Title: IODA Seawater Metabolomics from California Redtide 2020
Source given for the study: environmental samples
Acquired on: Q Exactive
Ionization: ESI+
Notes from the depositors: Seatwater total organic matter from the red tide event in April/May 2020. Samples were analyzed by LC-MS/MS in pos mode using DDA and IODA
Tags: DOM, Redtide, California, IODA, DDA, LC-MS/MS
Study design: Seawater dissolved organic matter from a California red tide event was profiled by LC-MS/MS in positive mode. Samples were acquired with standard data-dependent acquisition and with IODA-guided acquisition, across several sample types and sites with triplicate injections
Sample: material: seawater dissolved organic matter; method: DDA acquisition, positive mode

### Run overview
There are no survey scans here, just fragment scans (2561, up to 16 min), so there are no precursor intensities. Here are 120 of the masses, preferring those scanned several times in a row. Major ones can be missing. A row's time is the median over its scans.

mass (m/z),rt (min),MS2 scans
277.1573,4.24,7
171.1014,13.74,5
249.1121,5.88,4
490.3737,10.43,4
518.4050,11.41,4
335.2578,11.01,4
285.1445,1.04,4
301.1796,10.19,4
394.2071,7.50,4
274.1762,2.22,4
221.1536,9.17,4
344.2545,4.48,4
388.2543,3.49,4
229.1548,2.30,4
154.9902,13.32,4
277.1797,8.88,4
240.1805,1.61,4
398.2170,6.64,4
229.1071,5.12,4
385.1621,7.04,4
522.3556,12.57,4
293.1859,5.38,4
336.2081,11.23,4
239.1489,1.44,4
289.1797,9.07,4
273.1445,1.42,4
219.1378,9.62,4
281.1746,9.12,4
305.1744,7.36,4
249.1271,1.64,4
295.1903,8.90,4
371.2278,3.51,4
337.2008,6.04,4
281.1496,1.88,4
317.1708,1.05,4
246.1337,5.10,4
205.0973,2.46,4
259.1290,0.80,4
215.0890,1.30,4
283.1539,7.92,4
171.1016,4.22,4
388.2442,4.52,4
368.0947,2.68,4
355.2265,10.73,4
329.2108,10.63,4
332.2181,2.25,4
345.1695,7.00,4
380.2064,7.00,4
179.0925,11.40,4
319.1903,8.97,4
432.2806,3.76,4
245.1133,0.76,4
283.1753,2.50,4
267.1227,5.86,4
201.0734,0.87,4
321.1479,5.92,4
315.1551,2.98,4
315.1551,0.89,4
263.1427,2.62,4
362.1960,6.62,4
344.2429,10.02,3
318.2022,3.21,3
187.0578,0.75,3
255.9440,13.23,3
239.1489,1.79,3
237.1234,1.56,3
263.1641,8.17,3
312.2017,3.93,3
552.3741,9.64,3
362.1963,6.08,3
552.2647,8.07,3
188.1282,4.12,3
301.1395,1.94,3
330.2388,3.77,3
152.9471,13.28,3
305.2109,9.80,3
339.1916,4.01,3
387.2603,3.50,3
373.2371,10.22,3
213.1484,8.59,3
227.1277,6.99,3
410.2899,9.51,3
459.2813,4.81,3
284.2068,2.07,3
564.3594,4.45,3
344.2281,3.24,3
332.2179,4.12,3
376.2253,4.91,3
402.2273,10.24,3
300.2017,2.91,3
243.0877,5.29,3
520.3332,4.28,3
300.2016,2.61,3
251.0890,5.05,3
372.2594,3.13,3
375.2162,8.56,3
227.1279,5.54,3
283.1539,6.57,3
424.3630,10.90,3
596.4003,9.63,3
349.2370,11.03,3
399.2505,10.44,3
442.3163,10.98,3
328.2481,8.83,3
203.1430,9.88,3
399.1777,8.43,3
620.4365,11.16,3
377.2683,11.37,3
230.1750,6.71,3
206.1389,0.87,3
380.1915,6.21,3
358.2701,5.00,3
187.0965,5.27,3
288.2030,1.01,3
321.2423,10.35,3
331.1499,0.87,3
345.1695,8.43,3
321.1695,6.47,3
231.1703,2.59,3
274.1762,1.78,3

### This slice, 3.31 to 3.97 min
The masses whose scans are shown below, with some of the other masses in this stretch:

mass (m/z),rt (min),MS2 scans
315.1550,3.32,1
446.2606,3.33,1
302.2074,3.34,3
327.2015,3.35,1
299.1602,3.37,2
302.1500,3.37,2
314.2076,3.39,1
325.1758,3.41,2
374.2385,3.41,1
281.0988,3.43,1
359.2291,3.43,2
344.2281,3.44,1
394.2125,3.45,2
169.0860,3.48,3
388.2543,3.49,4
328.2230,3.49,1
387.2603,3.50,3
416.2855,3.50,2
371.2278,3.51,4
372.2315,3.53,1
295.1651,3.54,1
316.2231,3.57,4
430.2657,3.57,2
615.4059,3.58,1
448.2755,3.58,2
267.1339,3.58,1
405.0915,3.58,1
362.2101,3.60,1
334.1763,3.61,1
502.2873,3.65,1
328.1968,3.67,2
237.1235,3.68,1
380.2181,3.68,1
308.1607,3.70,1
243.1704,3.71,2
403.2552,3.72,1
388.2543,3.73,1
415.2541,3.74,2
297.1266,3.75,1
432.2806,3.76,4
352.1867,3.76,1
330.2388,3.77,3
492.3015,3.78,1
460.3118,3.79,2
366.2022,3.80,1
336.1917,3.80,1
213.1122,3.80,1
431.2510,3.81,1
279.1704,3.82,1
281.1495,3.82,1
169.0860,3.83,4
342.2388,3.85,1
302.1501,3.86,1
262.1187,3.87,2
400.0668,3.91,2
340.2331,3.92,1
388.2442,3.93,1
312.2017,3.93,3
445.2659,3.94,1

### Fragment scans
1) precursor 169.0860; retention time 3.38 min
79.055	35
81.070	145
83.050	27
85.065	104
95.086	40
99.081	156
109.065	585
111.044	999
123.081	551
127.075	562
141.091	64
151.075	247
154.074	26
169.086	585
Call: Ion C9H13O3+, likely [M+H]+ of C9H12O3; structure open.
Structure candidates for C9H12O3 [M+H]+, most likely first:
3-methyl-2-(3-oxobutyl)-2H-furan-5-one, CC(=O)CCC1OC(=O)C=C1C 0.22
3,5-dimethyl-5-(2-oxopropyl)furan-2-one, CC(=O)CC1(C)C=C(C)C(=O)O1 0.04
8-oxaspiro[4.5]decane-7,9-dione, O=C1CC2(CCCC2)CC(=O)O1 0.03
other 0.71
Peak assignments:
81.070 C6H9+ (loss of C3H4O3)
85.065 C5H9O+ (loss of C4H4O2)
99.081 C6H11O+ (loss of C3H2O2)
109.065 C7H9O+ (loss of C2H4O2)
111.044 C6H7O2+ (loss of C3H6O)
127.075 C7H11O2+ (loss of C2H2O)
141.091 C8H13O2+ (loss of CO)
151.075 C9H11O2+ (loss of H2O)
169.086 C9H13O3+ (precursor)

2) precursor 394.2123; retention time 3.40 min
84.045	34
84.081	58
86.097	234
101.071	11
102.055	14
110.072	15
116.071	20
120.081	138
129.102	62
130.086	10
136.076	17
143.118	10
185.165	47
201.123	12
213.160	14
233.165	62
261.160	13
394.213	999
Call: Ranked ion formulas (unconfirmed): C23H28N3O3+ 0.77. Top candidate: [M+H]+ of C23H27N3O3. Under C23H28N3O3+: peaks explained: 261.160 C15H21N2O2+, 233.165 C14H21N2O+, 213.160 C11H21N2O2+, 201.123 C9H17N2O3+, 185.165 C10H21N2O+, 143.118 C7H15N2O+, 136.076 C8H10NO+, 130.086 C6H12NO2+, 129.102 C6H13N2O+, 120.081 C8H10N+, 116.071 C5H10NO2+, 110.072 C5H8N3+, 102.055 C4H8NO2+, 101.071 C4H9N2O+, 86.097 C5H12N+, 84.081 C5H10N+, 84.045 C4H6NO+.

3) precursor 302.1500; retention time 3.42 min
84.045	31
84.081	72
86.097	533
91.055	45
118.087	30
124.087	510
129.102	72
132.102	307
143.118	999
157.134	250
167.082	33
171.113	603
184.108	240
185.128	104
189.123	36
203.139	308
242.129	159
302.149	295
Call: Formula only (level 4): C16H19N3O3, [M+H]+.
Peak assignments:
84.081 C5H10N+
86.097 C5H12N+
91.055 C7H7+
124.087 C6H10N3+ (loss of C10H10O3)
129.102 C6H13N2O+ (loss of C10H7NO2)
132.102 C6H14NO2+ (loss of C10H6N2O)
143.118 C7H15N2O+ (loss of C9H5NO2)
171.113 C8H15N2O2+ (loss of C8H5NO)
184.108 C8H14N3O2+ (loss of C8H6O)
242.129 C14H16N3O+ (loss of C2H4O2)
302.149 C16H20N3O3+ (precursor)

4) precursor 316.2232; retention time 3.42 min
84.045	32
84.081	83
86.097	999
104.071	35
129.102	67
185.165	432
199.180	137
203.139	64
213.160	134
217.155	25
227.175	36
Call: Ion C15H30N3O4+, likely [M+H]+ of C15H29N3O4; structure open.
Peak assignments:
84.081 C5H10N+
86.097 C5H12N+
129.102 C6H13N2O+ (loss of C9H17NO3)
185.165 C10H21N2O+ (loss of C5H9NO3)
199.180 C11H23N2O+ (loss of C4H7NO3)
203.139 C9H19N2O3+ (loss of C6H11NO)
213.160 C11H21N2O2+ (loss of C4H9NO2)

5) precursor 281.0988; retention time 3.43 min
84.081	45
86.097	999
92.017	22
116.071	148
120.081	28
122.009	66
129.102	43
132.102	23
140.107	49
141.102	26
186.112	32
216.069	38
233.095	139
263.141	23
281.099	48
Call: Ion C10H21N2O3S2+, likely [M+H]+ of C10H20N2O3S2; structure open.
Structure candidates for C10H20N2O3S2 [M+H]+, most likely first:
CCC(C)C(NC(=O)C(N)CSSC)C(=O)O (in silico) 0.15
CSSCC(N)C(=O)NC(CC(C)C)C(=O)O (in silico) 0.05
other 0.80
Peak assignments:
84.081 C5H10N+ (loss of C5H11NO3S2)
86.097 C5H12N+ (loss of C5H9NO3S2)
116.071 C5H10NO2+ (loss of C5H11NOS2)
122.009 C3H8NS2+ (loss of C7H13NO3)
129.102 C6H13N2O+ (loss of C4H8O2S2)
140.107 C8H14NO+ (loss of C2H7NO2S2)
233.095 C9H17N2O3S+ (loss of CH4S)
281.099 C10H21N2O3S2+ (precursor)

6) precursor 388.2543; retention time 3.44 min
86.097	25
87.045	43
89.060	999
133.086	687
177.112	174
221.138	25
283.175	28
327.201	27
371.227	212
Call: Best structure, with high confidence: Octaethylene glycol, OCCOCCOCCOCCOCCOCCOCCOCCO (C16H34O9, [M+NH4]+).
Structure candidates for C16H34O9 [M+NH4]+, most likely first:
Octaethylene glycol, OCCOCCOCCOCCOCCOCCOCCOCCO 0.91
other 0.09
Peak assignments:
87.045 C4H7O2+
89.060 C4H9O2+
177.112 C8H17O4+
371.227 C16H35O9+ (loss of NH3)

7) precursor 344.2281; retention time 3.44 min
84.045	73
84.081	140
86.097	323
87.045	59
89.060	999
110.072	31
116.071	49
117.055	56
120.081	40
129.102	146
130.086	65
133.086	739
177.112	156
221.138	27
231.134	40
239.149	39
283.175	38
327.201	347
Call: Ion formula C14H34NO8+; adduct and structure open.
Peak assignments:
87.045 C4H7O2+
89.060 C4H9O2+
117.055 C5H9O3+
177.112 C8H17O4+
327.201 C14H31O8+ (loss of NH3)

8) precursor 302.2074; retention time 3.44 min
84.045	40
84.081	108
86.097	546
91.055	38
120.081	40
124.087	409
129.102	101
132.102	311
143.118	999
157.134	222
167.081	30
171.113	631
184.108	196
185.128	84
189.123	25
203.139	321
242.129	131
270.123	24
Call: Ion C14H28N3O4+, likely [M+H]+ of C14H27N3O4; structure open.
Structure candidates for C14H27N3O4 [M+H]+, most likely first:
Ala-Val-Leu, CC(C)CC(NC(=O)C(NC(=O)C(C)N)C(C)C)C(=O)O 0.09
Ala-Val-Ile, CCC(C)C(NC(=O)C(NC(=O)C(C)N)C(C)C)C(=O)O 0.06
other 0.85
Peak assignments:
84.045 C4H6NO+
84.081 C5H10N+
86.097 C5H12N+
120.081 C8H10N+
124.087 C6H10N3+ (loss of C8H18O4)
129.102 C6H13N2O+ (loss of C8H15NO3)
132.102 C6H14NO2+ (loss of C8H14N2O2)
143.118 C7H15N2O+ (loss of C7H13NO3)
157.134 C8H17N2O+ (loss of C6H11NO3)
171.113 C8H15N2O2+ (loss of C6H13NO2)
184.108 C8H14N3O2+ (loss of C6H14O2)
185.128 C9H17N2O2+ (loss of C5H11NO2)
203.139 C9H19N2O3+ (loss of C5H9NO)

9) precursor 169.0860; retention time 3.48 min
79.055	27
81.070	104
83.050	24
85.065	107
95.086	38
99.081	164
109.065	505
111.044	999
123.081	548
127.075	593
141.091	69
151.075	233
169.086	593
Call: Ion C9H13O3+, likely [M+H]+ of C9H12O3; structure open.
Structure candidates for C9H12O3 [M+H]+, most likely first:
3-methyl-2-(3-oxobutyl)-2H-furan-5-one, CC(=O)CCC1OC(=O)C=C1C 0.22
3,5-dimethyl-5-(2-oxopropyl)furan-2-one, CC(=O)CC1(C)C=C(C)C(=O)O1 0.10
CC(=O)CCC1=C(C)COC1=O (in silico) 0.05
other 0.63
Peak assignments:
81.070 C6H9+ (loss of C3H4O3)
85.065 C5H9O+ (loss of C4H4O2)
99.081 C6H11O+ (loss of C3H2O2)
109.065 C7H9O+ (loss of C2H4O2)
111.044 C6H7O2+ (loss of C3H6O)
127.075 C7H11O2+ (loss of C2H2O)
141.091 C8H13O2+ (loss of CO)
151.075 C9H11O2+ (loss of H2O)
169.086 C9H13O3+ (precursor)

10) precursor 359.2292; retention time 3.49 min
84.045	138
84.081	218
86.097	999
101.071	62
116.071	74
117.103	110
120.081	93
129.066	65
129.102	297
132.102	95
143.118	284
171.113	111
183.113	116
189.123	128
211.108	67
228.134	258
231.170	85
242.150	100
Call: Ion C16H31N4O5+, likely [M+H]+ of C16H30N4O5; structure open.
Peak assignments:
84.045 C4H6NO+
84.081 C5H10N+
86.097 C5H12N+
101.071 C4H9N2O+
116.071 C5H10NO2+
117.103 C5H13N2O+
120.081 C8H10N+
129.066 C5H9N2O2+
129.102 C6H13N2O+
132.102 C6H14NO2+
143.118 C7H15N2O+
171.113 C8H15N2O2+ (loss of C8H16N2O3)
183.113 C9H15N2O2+ (loss of C7H16N2O3)
189.123 C8H17N2O3+ (loss of C8H14N2O2)
211.108 C10H15N2O3+ (loss of C6H16N2O2)
228.134 C10H18N3O3+ (loss of C6H13NO2)
231.170 C11H23N2O3+ (loss of C5H8N2O2)
242.150 C11H20N3O3+ (loss of C5H11NO2)

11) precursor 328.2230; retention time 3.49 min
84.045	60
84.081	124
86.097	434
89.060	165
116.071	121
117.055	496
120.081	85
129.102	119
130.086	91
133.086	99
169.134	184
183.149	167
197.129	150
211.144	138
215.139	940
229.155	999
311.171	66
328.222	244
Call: Ion C16H30N3O4+, likely [M+H]+ of C16H29N3O4; structure open.
Peak assignments:
84.045 C4H6NO+
84.081 C5H10N+
86.097 C5H12N+
116.071 C5H10NO2+
117.055 C5H9O3+
120.081 C8H10N+
129.102 C6H13N2O+ (loss of C10H17NO3)
130.086 C6H12NO2+ (loss of C10H18N2O2)
169.134 C9H17N2O+ (loss of C7H13NO3)
183.149 C10H19N2O+ (loss of C6H11NO3)
197.129 C10H17N2O2+ (loss of C6H13NO2)
211.144 C11H19N2O2+ (loss of C5H11NO2)
215.139 C10H19N2O3+ (loss of C6H11NO)
229.155 C11H21N2O3+ (loss of C5H9NO)
328.222 C16H30N3O4+ (precursor)

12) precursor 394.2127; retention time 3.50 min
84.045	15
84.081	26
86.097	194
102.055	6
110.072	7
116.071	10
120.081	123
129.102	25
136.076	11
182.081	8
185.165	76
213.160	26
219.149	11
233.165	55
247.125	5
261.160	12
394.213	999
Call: Level 4: C23H27N3O3 | [M+H]+.
Peak assignments:
84.045 C4H6NO+
84.081 C5H10N+
86.097 C5H12N+
116.071 C5H10NO2+
120.081 C8H10N+
129.102 C6H13N2O+
136.076 C8H10NO+
182.081 C9H12NO3+
185.165 C10H21N2O+
213.160 C11H21N2O2+ (loss of C12H7NO)
219.149 C13H19N2O+ (loss of C10H9NO2)
233.165 C14H21N2O+ (loss of C9H7NO2)
261.160 C15H21N2O2+ (loss of C8H7NO)
394.213 C23H28N3O3+ (precursor)

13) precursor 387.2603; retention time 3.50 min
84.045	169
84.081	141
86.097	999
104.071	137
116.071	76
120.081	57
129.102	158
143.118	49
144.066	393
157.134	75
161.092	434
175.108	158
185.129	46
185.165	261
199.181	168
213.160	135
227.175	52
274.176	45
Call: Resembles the [M+H]+ spectrum of isoleucylisoleucyllysine (CCC(C)C(N)C(=O)NC(C(=O)NC(CCCCN)C(=O)O)C(C)CC, m/z 373.2809); the precursor differs by +O -H2. Formula C18H34N4O5, [M+H]+. The scaffold is a hypothesis.
Peak assignments:
84.045 C4H6NO+
84.081 C5H10N+
86.097 C5H12N+
116.071 C5H10NO2+
120.081 C8H10N+
129.102 C6H13N2O+
144.066 C6H10NO3+
161.092 C6H13N2O3+
199.181 C11H23N2O+ (loss of C7H12N2O4)
213.160 C11H21N2O2+ (loss of C7H14N2O3)
227.175 C12H23N2O2+ (loss of C6H12N2O3)
274.176 C12H24N3O4+ (loss of C6H11NO)

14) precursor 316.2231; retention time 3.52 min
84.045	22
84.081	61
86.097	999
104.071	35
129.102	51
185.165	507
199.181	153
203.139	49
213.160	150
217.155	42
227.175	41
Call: Ion C15H30N3O4+, likely [M+H]+ of C15H29N3O4; structure open. Likely class: Polypeptides.
Peak assignments:
84.081 C5H10N+
86.097 C5H12N+
129.102 C6H13N2O+ (loss of C9H17NO3)
185.165 C10H21N2O+ (loss of C5H9NO3)
199.181 C11H23N2O+ (loss of C4H7NO3)
203.139 C9H19N2O3+ (loss of C6H11NO)
213.160 C11H21N2O2+ (loss of C4H9NO2)
217.155 C10H21N2O3+ (loss of C5H9NO)
227.175 C12H23N2O2+ (loss of C3H7NO2)

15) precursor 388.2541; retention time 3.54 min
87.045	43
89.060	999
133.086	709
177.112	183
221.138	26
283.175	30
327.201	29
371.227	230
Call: Best structure, with high confidence: Octaethylene glycol, OCCOCCOCCOCCOCCOCCOCCOCCO (C16H34O9, [M+NH4]+).
Structure candidates for C16H34O9 [M+NH4]+, most likely first:
Octaethylene glycol, OCCOCCOCCOCCOCCOCCOCCOCCO 0.91
other 0.09
Peak assignments:
87.045 C4H7O2+
89.060 C4H9O2+
177.112 C8H17O4+
371.227 C16H35O9+ (loss of NH3)

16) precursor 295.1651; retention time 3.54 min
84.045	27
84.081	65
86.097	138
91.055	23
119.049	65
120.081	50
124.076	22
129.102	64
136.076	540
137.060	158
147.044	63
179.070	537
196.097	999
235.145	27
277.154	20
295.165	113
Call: Ion C15H23N2O4+, likely [M+H]+ of C15H22N2O4; structure open. Likely class: Carboxylic acids and derivatives.
Structure candidates for C15H22N2O4 [M+H]+, most likely first:
COC(=O)C(Cc1ccc(O)cc1)NC(=O)C(N)C(C)C 0.18
other 0.82
Peak assignments:
84.081 C5H10N+
86.097 C5H12N+
119.049 C8H7O+ (loss of C7H16N2O3)
120.081 C8H10N+ (loss of C7H13NO4)
129.102 C6H13N2O+ (loss of C9H10O3)
136.076 C8H10NO+ (loss of C7H13NO3)
137.060 C8H9O2+ (loss of C7H14N2O2)
147.044 C9H7O2+ (loss of C6H16N2O2)
179.070 C10H11O3+ (loss of C5H12N2O)
196.097 C10H14NO3+ (loss of C5H9NO)
295.165 C15H23N2O4+ (precursor)

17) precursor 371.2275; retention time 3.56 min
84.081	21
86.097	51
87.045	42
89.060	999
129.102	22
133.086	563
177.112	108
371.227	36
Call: Comes out with scan 6, and together they fit one molecule, C16H34O9, as [M+NH4]+ there and [M+H]+ here. Best structure, with high confidence: Octaethylene glycol, OCCOCCOCCOCCOCCOCCOCCOCCO (C16H34O9, [M+H]+). Likely class: Organooxygen compounds.
Structure candidates for C16H34O9 [M+H]+, most likely first:
Octaethylene glycol, OCCOCCOCCOCCOCCOCCOCCOCCO 0.92
other 0.08
Peak assignments:
87.045 C4H7O2+
89.060 C4H9O2+
177.112 C8H17O4+ (loss of C8H18O5)
371.227 C16H35O9+ (precursor)

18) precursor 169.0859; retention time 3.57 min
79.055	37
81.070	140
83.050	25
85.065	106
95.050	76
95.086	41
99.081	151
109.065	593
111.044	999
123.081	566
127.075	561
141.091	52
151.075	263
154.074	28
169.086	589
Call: Ion C9H13O3+, likely [M+H]+ of C9H12O3; structure open.
Structure candidates for C9H12O3 [M+H]+, most likely first:
3-methyl-2-(3-oxobutyl)-2H-furan-5-one, CC(=O)CCC1OC(=O)C=C1C 0.22
3,5-dimethyl-5-(2-oxopropyl)furan-2-one, CC(=O)CC1(C)C=C(C)C(=O)O1 0.10
CC(=O)CCC1=C(C)COC1=O (in silico) 0.05
other 0.63
Peak assignments:
81.070 C6H9+ (loss of C3H4O3)
85.065 C5H9O+ (loss of C4H4O2)
95.050 C6H7O+ (loss of C3H6O2)
95.086 C7H11+ (loss of C2H2O3)
99.081 C6H11O+ (loss of C3H2O2)
109.065 C7H9O+ (loss of C2H4O2)
111.044 C6H7O2+ (loss of C3H6O)
127.075 C7H11O2+ (loss of C2H2O)
141.091 C8H13O2+ (loss of CO)
151.075 C9H11O2+ (loss of H2O)
169.086 C9H13O3+ (precursor)

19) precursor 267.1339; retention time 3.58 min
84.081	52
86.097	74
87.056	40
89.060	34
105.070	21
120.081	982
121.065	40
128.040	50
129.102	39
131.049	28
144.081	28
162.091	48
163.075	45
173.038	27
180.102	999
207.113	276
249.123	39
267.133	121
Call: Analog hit: 3-hydroxypentanoyl phenylalanine | CCC(O)CC(=O)NC(Cc1ccccc1)C(=O)O | [M+H]+ | delta +0.9952 | +N -CH. Formula C13H18N2O4, [M+H]+. The scaffold is a hypothesis.
Peak assignments:
120.081 C8H10N+ (loss of C5H9NO4)
121.065 C8H9O+ (loss of C5H10N2O3)
131.049 C9H7O+ (loss of C4H12N2O3)
163.075 C10H11O2+ (loss of C3H8N2O2)
180.102 C10H14NO2+ (loss of C3H5NO2)
207.113 C11H15N2O2+ (loss of C2H4O2)
267.133 C13H19N2O4+ (precursor)

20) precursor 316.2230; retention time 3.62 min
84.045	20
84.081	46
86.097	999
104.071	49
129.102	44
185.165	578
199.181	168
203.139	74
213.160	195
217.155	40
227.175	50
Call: Ion C15H30N3O4+, likely [M+H]+ of C15H29N3O4; structure open. Likely class: Polypeptides.
Peak assignments:
84.081 C5H10N+
86.097 C5H12N+
104.071 C4H10NO2+
129.102 C6H13N2O+ (loss of C9H17NO3)
185.165 C10H21N2O+ (loss of C5H9NO3)
199.181 C11H23N2O+ (loss of C4H7NO3)
203.139 C9H19N2O3+ (loss of C6H11NO)
213.160 C11H21N2O2+ (loss of C4H9NO2)
217.155 C10H21N2O3+ (loss of C5H9NO)
227.175 C12H23N2O2+ (loss of C3H7NO2)

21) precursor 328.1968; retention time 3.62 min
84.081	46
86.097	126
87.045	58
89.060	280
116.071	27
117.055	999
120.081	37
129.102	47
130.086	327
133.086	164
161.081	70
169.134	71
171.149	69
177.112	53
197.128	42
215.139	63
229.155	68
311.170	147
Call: Ion formula C13H30NO8+; adduct and structure open. Likely class: Carboxylic acids and derivatives.
Peak assignments:
87.045 C4H7O2+
89.060 C4H9O2+
117.055 C5H9O3+
161.081 C7H13O4+
177.112 C8H17O4+ (loss of C5H13NO4)
311.170 C13H27O8+ (loss of NH3)

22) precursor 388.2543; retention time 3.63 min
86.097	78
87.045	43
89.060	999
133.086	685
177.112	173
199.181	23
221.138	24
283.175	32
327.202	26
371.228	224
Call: Best structure, with high confidence: Octaethylene glycol, OCCOCCOCCOCCOCCOCCOCCOCCO (C16H34O9, [M+NH4]+).
Structure candidates for C16H34O9 [M+NH4]+, most likely first:
Octaethylene glycol, OCCOCCOCCOCCOCCOCCOCCOCCO 0.90
other 0.10
Peak assignments:
87.045 C4H7O2+
89.060 C4H9O2+
177.112 C8H17O4+
371.228 C16H35O9+ (loss of NH3)

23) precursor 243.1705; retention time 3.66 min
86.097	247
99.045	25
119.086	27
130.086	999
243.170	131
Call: Ion C12H23N2O3+, likely [M+H]+ of C12H22N2O3; structure open.
Peak assignments:
86.097 C5H12N+ (loss of C7H11NO3)
130.086 C6H12NO2+ (loss of C6H11NO)
243.170 C12H23N2O3+ (precursor)

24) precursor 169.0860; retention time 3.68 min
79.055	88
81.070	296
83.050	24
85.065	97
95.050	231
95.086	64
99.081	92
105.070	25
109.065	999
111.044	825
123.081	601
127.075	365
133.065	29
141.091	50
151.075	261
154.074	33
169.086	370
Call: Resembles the [M+H-H2O]+ spectrum of 3-hydroxy-4,6-nonadienoic acid (CCC=CC=CC(O)CC(=O)O, m/z 153.0910); the precursor differs by +O. Ion formula C9H13O3+. The link is tentative.
Peak assignments:
79.055 C6H7+ (loss of C3H6O3)
81.070 C6H9+ (loss of C3H4O3)
83.050 C5H7O+ (loss of C4H6O2)
95.050 C6H7O+ (loss of C3H6O2)
105.070 C8H9+ (loss of CH2O2 + H2O)
109.065 C7H9O+ (loss of C2H4O2)
111.044 C6H7O2+ (loss of C3H6O)
127.075 C7H11O2+ (loss of C2H2O)
133.065 C9H9O+ (loss of 2 H2O)
151.075 C9H11O2+ (loss of H2O)
169.086 C9H13O3+ (precursor)

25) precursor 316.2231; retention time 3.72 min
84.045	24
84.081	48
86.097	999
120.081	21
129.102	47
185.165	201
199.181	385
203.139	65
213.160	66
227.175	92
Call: Ion C15H30N3O4+, likely [M+H]+ of C15H29N3O4; structure open.
Peak assignments:
84.081 C5H10N+
86.097 C5H12N+
129.102 C6H13N2O+ (loss of C9H17NO3)
185.165 C10H21N2O+ (loss of C5H9NO3)
199.181 C11H23N2O+ (loss of C4H7NO3)
203.139 C9H19N2O3+ (loss of C6H11NO)
213.160 C11H21N2O2+ (loss of C4H9NO2)
227.175 C12H23N2O2+ (loss of C3H7NO2)

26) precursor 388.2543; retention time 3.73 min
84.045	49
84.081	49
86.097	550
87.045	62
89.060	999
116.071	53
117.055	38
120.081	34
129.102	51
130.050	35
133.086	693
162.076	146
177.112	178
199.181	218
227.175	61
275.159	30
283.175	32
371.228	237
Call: Ion formula C16H38NO9+; adduct and structure open.
Peak assignments:
87.045 C4H7O2+
89.060 C4H9O2+
162.076 C6H12NO4+
177.112 C8H17O4+
371.228 C16H35O9+ (loss of NH3)

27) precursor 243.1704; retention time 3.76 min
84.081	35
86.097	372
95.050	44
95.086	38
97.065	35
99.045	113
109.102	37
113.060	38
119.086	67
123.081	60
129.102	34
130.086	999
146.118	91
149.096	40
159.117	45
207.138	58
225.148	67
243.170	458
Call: Ion C12H23N2O3+, likely [M+H]+ of C12H22N2O3; structure open.
Peak assignments:
86.097 C5H12N+ (loss of C7H11NO3)
95.050 C6H7O+ (loss of C6H16N2O2)
99.045 C5H7O2+ (loss of C7H16N2O)
119.086 C9H11+
130.086 C6H12NO2+ (loss of C6H11NO)
146.118 C7H16NO2+ (loss of C5H7NO)
149.096 C10H13O+
243.170 C12H23N2O3+ (precursor)

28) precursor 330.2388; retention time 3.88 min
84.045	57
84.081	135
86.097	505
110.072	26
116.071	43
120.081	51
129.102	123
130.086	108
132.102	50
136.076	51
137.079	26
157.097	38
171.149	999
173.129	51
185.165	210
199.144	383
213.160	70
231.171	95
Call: Ion C16H32N3O4+, likely [M+H]+ of C16H31N3O4; structure open.
Structure candidates for C16H31N3O4 [M+H]+, most likely first:
Leu-Val-Val, CC(C)CC(N)C(=O)NC(C(=O)NC(C(=O)O)C(C)C)C(C)C 0.08
Ile-Val-Val, CCC(C)C(N)C(=O)NC(C(=O)NC(C(=O)O)C(C)C)C(C)C 0.04
other 0.88
Peak assignments:
84.045 C4H6NO+
84.081 C5H10N+
86.097 C5H12N+
116.071 C5H10NO2+
120.081 C8H10N+
129.102 C6H13N2O+
130.086 C6H12NO2+
132.102 C6H14NO2+ (loss of C10H18N2O2)
136.076 C8H10NO+
171.149 C9H19N2O+ (loss of C7H13NO3)
173.129 C8H17N2O2+ (loss of C8H15NO2)
185.165 C10H21N2O+ (loss of C6H11NO3)
199.144 C10H19N2O2+ (loss of C6H13NO2)
213.160 C11H21N2O2+ (loss of C5H11NO2)
231.171 C11H23N2O3+ (loss of C5H9NO)

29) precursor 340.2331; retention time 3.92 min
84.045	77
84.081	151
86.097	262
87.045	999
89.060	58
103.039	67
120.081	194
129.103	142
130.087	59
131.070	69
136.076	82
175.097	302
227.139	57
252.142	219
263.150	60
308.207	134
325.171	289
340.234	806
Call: Ion formula probably C15H34NO7+. This ion alone may not settle the call.
Peak assignments:
84.045 C4H6NO+
84.081 C5H10N+
86.097 C5H12N+
87.045 C4H7O2+
89.060 C4H9O2+
103.039 C4H7O3+
120.081 C8H10N+
130.087 C6H12NO2+
131.070 C6H11O3+
136.076 C8H10NO+
175.097 C8H15O4+
263.150 C12H23O6+
308.207 C14H30NO6+ (loss of CH4O)
340.234 C15H34NO7+ (precursor)

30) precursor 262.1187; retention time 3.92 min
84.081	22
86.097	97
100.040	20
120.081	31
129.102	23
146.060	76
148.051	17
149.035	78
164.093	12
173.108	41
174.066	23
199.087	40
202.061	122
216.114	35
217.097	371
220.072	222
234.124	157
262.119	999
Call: Level 2: Imazapyr | C13H15N3O3 | [M+H]+ | CC(C)C1(C)N=C(c2ncccc2C(=O)O)NC1=O.
Peak assignments:
86.097 C5H12N+ (loss of C8H4N2O3)
148.051 C7H6N3O+ (loss of C6H10O2)
149.035 C7H5N2O2+ (loss of C6H11NO)
173.108 C11H13N2+ (loss of C2H3NO3)
174.066 C9H8N3O+ (loss of C4H8O2)
199.087 C12H11N2O+ (loss of CH5NO2)
202.061 C10H8N3O2+ (loss of C3H8O)
216.114 C12H14N3O+ (loss of CH2O2)
217.097 C12H13N2O2+ (loss of CH3NO)
220.072 C10H10N3O3+ (loss of C3H6)
234.124 C12H16N3O2+ (loss of CO)
262.119 C13H16N3O3+ (precursor)

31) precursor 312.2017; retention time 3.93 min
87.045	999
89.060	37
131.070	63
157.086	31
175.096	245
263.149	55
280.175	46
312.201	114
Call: Ion C13H30NO7+, likely [M+NH4]+ of C13H26O7; structure open. Likely class: Organooxygen compounds.
Structure candidates for C13H26O7 [M+NH4]+, most likely first:
COCCOCCOCCOCCOCCOC(C)=O 0.18
2-methoxy-1,4,7,10,13,16-hexaoxacyclooctadecane, COC1COCCOCCOCCOCCOCCO1 0.07
COCCOCCOCCOCCOCCOCC=O 0.03
other 0.72
Peak assignments:
87.045 C4H7O2+
131.070 C6H11O3+
263.149 C12H23O6+
280.175 C12H26NO6+ (loss of CH4O)
312.201 C13H30NO7+ (precursor)

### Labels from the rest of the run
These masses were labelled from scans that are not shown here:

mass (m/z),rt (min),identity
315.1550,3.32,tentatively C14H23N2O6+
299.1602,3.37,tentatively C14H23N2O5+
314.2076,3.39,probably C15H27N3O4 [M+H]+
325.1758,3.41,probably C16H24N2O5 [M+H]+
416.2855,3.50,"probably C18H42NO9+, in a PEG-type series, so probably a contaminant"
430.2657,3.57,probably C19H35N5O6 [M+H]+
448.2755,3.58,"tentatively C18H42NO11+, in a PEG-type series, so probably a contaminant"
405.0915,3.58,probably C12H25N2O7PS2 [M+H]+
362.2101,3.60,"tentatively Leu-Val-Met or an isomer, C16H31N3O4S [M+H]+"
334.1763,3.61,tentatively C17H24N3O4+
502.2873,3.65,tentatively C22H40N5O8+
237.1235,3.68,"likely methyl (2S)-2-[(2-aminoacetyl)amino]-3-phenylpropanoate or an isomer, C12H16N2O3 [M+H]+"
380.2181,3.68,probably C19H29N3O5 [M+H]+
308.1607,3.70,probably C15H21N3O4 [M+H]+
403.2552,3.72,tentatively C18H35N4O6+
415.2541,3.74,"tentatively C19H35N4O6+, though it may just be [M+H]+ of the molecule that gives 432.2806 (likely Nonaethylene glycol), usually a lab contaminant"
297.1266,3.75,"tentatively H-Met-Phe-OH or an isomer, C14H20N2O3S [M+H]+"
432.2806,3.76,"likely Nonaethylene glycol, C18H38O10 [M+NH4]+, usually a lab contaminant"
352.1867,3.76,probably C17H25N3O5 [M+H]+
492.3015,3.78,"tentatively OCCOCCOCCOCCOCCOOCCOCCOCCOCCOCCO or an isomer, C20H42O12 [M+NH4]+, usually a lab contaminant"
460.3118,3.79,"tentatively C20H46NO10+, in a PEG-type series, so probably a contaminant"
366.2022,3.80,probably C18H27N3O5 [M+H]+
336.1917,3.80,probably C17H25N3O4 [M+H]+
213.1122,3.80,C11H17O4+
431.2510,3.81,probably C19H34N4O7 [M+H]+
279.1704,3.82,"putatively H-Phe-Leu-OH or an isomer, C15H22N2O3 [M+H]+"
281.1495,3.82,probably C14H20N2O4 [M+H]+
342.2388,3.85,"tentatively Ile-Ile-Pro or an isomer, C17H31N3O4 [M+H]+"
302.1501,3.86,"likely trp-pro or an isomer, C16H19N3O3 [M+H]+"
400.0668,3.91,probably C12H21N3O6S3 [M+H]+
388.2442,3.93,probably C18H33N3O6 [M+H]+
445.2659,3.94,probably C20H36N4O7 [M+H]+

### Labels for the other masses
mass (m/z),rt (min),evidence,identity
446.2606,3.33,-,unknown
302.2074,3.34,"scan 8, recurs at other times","probably C14H27N3O4 [M+H]+ (perhaps background, or a peak's tail)"
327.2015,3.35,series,"likely an ethoxylated polymer, in a series with steps of C2H4O"
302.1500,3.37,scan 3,probably C16H19N3O3 [M+H]+
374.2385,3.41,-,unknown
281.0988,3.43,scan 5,probably C10H20N2O3S2 [M+H]+
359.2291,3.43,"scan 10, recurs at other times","probably C16H30N4O5 [M+H]+ (perhaps background, or a peak's tail)"
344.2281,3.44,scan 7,"C14H34NO8+, in a PEG-type series, so probably a contaminant"
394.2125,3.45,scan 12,probably C23H27N3O3 [M+H]+
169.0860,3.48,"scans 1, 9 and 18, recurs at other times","probably C9H12O3 [M+H]+ (perhaps background, or a peak's tail)"
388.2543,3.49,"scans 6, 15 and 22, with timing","probably [M+NH4]+ of the molecule that gives 371.2278 (Octaethylene glycol), usually a lab contaminant"
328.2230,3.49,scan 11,probably C16H29N3O4 [M+H]+
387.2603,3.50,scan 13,probably C18H34N4O5 [M+H]+
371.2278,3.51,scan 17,"Octaethylene glycol, C16H34O9 [M+H]+, usually a lab contaminant"
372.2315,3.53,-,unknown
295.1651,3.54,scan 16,probably C15H22N2O4 [M+H]+
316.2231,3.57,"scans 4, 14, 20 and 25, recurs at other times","probably C15H29N3O4 [M+H]+ (perhaps background, or a peak's tail)"
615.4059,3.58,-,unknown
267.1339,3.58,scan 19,probably C13H18N2O4 [M+H]+
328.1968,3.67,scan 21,"C13H30NO8+, in a PEG-type series, so probably a contaminant"
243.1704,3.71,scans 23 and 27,probably C12H22N2O3 [M+H]+
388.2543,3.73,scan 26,"C16H38NO9+, in a PEG-type series, so probably a contaminant"
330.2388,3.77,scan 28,probably C16H31N3O4 [M+H]+
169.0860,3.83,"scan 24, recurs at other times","C9H13O3+ (perhaps background, or a peak's tail)"
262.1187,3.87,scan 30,"putatively Imazapyr, C13H15N3O3 [M+H]+"
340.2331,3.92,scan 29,tentatively C15H34NO7+
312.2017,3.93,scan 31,"probably C13H26O7 [M+NH4]+, in a PEG-type series, so probably a contaminant"

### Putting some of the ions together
- At 3.51 min, 2 masses probably come from one molecule, Octaethylene glycol (C16H34O9), usually a lab contaminant: 371.2278 [M+H]+ and 388.2543 [M+NH4]+.